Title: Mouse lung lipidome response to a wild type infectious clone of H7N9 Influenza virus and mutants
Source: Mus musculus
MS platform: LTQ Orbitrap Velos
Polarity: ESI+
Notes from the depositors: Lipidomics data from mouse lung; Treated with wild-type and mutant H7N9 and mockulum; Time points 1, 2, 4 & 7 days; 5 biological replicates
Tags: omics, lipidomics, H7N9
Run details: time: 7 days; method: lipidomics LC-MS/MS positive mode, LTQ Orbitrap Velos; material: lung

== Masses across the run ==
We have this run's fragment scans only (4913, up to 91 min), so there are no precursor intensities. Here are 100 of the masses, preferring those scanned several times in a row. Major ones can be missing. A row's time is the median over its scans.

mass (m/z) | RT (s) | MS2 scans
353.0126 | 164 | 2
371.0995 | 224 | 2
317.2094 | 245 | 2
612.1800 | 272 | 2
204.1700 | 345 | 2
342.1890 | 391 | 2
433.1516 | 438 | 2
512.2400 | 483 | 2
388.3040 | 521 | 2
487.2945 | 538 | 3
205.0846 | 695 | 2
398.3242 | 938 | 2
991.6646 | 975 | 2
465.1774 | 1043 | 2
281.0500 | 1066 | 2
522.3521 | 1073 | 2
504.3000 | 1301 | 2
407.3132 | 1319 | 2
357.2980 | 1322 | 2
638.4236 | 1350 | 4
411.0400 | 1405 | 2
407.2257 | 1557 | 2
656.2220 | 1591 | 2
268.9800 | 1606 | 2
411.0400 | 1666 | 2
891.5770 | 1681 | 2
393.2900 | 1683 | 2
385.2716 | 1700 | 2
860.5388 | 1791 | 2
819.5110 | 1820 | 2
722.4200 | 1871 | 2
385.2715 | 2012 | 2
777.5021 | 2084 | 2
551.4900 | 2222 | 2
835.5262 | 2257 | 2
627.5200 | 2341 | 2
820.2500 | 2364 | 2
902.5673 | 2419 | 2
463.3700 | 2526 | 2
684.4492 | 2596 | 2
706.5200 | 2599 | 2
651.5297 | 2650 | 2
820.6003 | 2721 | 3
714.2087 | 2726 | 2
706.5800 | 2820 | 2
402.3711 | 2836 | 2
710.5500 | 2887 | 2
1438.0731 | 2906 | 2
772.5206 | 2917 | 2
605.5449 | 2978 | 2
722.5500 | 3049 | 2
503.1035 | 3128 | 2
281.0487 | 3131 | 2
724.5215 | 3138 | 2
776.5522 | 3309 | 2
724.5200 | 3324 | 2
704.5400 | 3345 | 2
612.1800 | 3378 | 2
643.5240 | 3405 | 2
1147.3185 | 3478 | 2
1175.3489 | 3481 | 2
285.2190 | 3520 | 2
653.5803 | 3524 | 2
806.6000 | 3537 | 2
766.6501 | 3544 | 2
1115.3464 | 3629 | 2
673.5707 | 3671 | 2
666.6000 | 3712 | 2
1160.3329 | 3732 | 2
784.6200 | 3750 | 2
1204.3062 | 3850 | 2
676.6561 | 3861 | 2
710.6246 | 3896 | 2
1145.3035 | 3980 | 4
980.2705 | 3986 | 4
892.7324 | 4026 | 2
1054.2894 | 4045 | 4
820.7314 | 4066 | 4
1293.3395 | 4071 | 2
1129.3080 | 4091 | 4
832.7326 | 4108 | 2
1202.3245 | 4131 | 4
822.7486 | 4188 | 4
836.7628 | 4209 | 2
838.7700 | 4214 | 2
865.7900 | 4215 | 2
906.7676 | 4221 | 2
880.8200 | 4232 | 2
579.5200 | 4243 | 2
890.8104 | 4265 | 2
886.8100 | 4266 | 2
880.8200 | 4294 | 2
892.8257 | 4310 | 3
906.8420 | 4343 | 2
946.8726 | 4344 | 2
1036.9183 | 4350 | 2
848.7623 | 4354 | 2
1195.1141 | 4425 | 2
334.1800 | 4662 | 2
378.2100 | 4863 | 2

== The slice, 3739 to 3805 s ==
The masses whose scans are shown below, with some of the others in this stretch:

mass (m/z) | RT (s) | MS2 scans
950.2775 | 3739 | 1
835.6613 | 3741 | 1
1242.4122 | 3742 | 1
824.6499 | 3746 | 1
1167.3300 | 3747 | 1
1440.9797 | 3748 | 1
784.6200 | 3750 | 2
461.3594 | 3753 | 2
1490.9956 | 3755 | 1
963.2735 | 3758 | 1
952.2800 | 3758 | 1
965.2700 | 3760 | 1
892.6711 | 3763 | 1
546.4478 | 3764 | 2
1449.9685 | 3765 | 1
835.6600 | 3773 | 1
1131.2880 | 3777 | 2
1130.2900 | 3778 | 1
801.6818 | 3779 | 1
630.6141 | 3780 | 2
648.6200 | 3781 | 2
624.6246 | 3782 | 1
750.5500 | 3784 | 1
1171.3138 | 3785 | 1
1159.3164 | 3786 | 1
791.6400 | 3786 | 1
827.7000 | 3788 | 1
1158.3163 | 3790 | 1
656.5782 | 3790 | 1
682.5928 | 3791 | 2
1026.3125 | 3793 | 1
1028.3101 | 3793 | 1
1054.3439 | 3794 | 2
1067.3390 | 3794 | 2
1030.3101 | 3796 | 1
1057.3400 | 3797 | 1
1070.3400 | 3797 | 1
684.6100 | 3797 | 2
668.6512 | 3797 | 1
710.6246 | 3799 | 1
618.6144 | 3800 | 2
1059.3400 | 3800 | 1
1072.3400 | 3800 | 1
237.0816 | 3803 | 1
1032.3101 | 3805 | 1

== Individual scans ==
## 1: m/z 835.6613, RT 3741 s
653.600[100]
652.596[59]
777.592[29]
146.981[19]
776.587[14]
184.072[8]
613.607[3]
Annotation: [M+Na]+ of SM 42:2;O2, C47H93N2O6P.
Peak assignments:
  m/z 146.981 C2H5NaO4P+
  m/z 776.587 C44H84NNaO6P+ (C3H9N lost)

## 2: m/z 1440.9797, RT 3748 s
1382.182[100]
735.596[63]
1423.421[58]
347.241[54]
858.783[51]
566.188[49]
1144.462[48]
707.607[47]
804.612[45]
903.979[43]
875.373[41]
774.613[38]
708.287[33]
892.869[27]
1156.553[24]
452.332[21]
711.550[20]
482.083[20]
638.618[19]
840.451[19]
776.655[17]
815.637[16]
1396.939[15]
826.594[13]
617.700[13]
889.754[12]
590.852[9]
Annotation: Best ion formula, uncertain: C79H144NO17P2+. Much of the strong signal is not assigned to this ion.

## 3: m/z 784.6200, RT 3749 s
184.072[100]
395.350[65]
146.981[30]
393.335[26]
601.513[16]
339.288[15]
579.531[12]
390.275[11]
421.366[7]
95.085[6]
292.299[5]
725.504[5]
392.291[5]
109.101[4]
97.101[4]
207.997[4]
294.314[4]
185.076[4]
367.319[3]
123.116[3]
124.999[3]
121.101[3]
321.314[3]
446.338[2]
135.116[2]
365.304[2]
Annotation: Ion formula C45H87NO7P+; adduct and structure open.
Peak assignments:
  m/z 95.085 C7H11+
  m/z 109.101 C8H13+
  m/z 184.072 C5H15NO4P+
  m/z 292.299 C20H38N+
  m/z 339.288 C21H39O3+
  m/z 393.335 C25H45O3+
  m/z 395.350 C25H47O3+
  m/z 421.366 C27H49O3+
  m/z 579.531 C37H71O4+
  m/z 601.513 C39H69O4+

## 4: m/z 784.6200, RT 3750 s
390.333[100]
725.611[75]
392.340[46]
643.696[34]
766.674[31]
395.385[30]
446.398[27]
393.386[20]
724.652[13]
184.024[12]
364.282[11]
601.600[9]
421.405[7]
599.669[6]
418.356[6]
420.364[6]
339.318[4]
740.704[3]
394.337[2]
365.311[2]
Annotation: Ion formula C45H87NO7P+; adduct and structure open. A better scan would help confirm this.
Peak assignments:
  m/z 364.282 C22H38NO3+
  m/z 390.333 C25H44NO2+
  m/z 395.385 C26H51O2+
  m/z 446.398 C29H52NO2+

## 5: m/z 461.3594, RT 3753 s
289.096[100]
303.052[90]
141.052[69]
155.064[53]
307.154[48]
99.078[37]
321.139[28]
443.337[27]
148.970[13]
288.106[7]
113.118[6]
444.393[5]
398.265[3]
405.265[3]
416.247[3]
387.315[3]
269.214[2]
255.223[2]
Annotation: Ion formula C29H49O4+; adduct and structure open. A better scan would help confirm this. Much of the strong signal is not assigned to this ion.

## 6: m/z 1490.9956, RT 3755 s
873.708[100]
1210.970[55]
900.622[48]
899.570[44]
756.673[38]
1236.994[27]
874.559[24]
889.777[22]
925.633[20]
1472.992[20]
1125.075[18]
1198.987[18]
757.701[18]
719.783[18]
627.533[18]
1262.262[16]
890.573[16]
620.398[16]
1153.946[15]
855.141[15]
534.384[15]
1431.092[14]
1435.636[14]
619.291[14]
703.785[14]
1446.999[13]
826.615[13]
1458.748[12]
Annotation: Best ion formula, uncertain: C83H146NO17P2+. Much of the strong signal is not assigned to this ion.

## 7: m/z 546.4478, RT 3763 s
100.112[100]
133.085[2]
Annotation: Ion formula C34H60NO4+; adduct and structure open.
Peak assignments:
  m/z 100.112 C6H14N+

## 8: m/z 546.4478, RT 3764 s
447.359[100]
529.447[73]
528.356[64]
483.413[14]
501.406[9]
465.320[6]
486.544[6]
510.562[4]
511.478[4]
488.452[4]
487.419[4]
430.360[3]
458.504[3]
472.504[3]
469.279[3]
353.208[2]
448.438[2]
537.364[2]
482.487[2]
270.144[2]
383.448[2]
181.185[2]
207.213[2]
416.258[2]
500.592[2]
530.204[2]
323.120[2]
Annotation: Best ion formula, uncertain: C34H60NO4+.
Peak assignments:
  m/z 447.359 C32H47O+
  m/z 529.447 C34H59NO3+•

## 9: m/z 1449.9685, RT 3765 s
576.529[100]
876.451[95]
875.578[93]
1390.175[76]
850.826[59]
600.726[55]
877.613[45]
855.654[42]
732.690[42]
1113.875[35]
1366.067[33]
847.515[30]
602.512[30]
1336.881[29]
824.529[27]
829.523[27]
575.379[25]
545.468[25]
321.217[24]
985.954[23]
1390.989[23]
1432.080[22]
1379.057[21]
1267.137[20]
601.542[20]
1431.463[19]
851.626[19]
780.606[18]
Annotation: Best ion formula, uncertain: C81H143O17P2+. Much of the strong signal is not assigned to this ion.

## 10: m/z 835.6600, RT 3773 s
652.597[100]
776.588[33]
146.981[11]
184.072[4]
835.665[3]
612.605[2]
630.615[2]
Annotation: [M+Na]+ of SM 42:2;O2, C47H93N2O6P.
Peak assignments:
  m/z 146.981 C2H5NaO4P+
  m/z 776.588 C44H84NNaO6P+ (C3H9N lost)
  m/z 835.665 C47H93N2NaO6P+ precursor

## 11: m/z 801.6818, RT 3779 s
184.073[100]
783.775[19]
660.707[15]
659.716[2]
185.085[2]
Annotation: Lipid: SM 41:1;O2 (C46H93N2O6P, [M+H]+).

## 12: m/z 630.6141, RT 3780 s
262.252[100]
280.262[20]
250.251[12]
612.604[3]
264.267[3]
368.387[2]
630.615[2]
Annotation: Ion formula C42H80NO2+; adduct and structure open. Likely class: Fatty Acyls.
Peak assignments:
  m/z 250.251 C17H32N+
  m/z 262.252 C18H32N+
  m/z 280.262 C18H34NO+
  m/z 630.615 C42H80NO2+ precursor

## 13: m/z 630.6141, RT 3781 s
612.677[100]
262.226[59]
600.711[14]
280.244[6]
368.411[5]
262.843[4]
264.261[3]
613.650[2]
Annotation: Ion formula C42H80NO2+; adduct and structure open. A better scan would help confirm this. Much of the strong signal is not assigned to this ion.

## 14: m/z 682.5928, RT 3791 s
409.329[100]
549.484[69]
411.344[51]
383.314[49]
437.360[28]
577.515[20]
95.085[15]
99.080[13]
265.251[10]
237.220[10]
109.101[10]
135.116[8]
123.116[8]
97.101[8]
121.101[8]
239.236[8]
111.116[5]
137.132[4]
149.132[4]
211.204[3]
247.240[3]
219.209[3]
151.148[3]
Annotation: Lipid: TG 38:1 (C41H76O6, [M+NH4]+).
Peak assignments:
  m/z 95.085 C7H11+
  m/z 97.101 C7H13+
  m/z 99.080 C6H11O+
  m/z 109.101 C8H13+
  m/z 111.116 C8H15+
  m/z 121.101 C9H13+
  m/z 123.116 C9H15+
  m/z 135.116 C10H15+
  m/z 137.132 C10H17+
  m/z 237.220 C16H29O+
  m/z 239.236 C16H31O+
  m/z 265.251 C18H33O+
  m/z 383.314 C23H43O4+
  m/z 409.329 C25H45O4+
  m/z 411.344 C25H47O4+
  m/z 437.360 C27H49O4+
  m/z 549.484 C35H65O4+
  m/z 577.515 C37H69O4+

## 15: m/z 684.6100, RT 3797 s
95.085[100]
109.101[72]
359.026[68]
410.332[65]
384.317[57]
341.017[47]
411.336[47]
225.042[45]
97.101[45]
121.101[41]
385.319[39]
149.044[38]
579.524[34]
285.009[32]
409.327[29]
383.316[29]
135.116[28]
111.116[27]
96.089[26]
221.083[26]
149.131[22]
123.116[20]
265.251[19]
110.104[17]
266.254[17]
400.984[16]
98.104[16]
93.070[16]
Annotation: Best ion formula, uncertain: C41H82NO6+.

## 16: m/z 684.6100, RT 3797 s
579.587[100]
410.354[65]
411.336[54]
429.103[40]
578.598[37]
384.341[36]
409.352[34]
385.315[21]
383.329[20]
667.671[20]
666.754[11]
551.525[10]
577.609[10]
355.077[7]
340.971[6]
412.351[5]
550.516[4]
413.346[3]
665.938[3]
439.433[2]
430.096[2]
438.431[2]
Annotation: Best ion formula, uncertain: C41H82NO6+.

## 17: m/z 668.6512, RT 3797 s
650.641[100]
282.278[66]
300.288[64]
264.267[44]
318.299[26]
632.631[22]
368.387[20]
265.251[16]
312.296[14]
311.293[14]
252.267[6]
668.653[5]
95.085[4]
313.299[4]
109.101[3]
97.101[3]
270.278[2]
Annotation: C42H86NO4+; most likely C42H85NO4 as [M+H]+. No structure assigned.
Peak assignments:
  m/z 95.085 C7H11+
  m/z 252.267 C17H34N+
  m/z 264.267 C18H34N+
  m/z 265.251 C18H33O+
  m/z 282.278 C18H36NO+
  m/z 300.288 C18H38NO2+
  m/z 311.293 C20H39O2+
  m/z 318.299 C18H40NO3+
  m/z 368.387 C24H50NO+
  m/z 632.631 C42H82NO2+ (2 H2O lost)
  m/z 650.641 C42H84NO3+ (H2O lost)
  m/z 668.653 C42H86NO4+ precursor

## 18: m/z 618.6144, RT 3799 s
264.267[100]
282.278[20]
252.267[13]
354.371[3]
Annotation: Lipid: Cer 18:1;O2/23:0 (C41H81NO3, [M+H-H2O]+).
Peak assignments:
  m/z 252.267 C17H34N+
  m/z 264.267 C18H34N+
  m/z 282.278 C18H36NO+

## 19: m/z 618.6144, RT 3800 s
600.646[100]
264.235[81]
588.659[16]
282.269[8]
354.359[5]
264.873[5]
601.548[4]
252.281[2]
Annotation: Ion formula C41H80NO2+; adduct and structure open. A better scan would help confirm this. Much of the strong signal is not assigned to this ion.

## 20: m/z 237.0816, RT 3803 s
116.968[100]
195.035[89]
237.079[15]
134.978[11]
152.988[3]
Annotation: Reads as inorganic or metal-containing ion.

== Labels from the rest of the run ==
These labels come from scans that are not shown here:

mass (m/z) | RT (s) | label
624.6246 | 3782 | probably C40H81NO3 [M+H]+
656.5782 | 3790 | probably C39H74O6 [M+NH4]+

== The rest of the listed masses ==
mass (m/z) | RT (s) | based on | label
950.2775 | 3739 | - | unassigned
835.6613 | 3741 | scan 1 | SM 42:2;O2, C47H93N2O6P [M+Na]+
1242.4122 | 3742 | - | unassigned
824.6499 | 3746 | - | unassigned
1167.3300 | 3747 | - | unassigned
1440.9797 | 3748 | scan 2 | tentatively C79H144NO17P2+ (the spectrum may be mixed)
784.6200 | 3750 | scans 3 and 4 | C45H87NO7P+
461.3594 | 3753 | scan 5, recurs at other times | probably C29H49O4+ (the spectrum may be mixed) (perhaps background, or a peak's tail)
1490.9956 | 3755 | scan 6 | tentatively C83H146NO17P2+ (the spectrum may be mixed)
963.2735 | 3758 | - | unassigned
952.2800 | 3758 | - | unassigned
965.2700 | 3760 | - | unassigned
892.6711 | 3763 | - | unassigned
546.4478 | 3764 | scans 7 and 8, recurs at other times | C34H60NO4+ (perhaps background, or a peak's tail)
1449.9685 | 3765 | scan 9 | tentatively C81H143O17P2+ (the spectrum may be mixed)
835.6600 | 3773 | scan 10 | SM 42:2;O2, C47H93N2O6P [M+Na]+
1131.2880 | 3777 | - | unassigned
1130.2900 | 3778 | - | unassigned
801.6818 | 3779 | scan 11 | SM 41:1;O2, C46H93N2O6P [M+H]+
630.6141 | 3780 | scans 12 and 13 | C42H80NO2+
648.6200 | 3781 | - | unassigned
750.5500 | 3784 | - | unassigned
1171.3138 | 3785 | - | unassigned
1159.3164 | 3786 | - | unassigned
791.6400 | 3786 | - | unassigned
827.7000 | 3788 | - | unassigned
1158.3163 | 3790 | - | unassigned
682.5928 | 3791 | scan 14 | TG 38:1, C41H76O6 [M+NH4]+
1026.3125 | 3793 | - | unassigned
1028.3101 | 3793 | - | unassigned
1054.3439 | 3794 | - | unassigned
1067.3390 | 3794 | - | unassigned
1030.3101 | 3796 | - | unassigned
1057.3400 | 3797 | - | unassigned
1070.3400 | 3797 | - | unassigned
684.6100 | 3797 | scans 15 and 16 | tentatively C41H82NO6+
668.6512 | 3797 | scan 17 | probably C42H85NO4 [M+H]+
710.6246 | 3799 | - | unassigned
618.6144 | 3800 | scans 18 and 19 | Cer 18:1;O2/23:0, C41H81NO3 [M+H-H2O]+
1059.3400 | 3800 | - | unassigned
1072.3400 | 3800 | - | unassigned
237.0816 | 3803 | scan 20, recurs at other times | probably an inorganic or metal-containing ion (perhaps background, or a peak's tail)
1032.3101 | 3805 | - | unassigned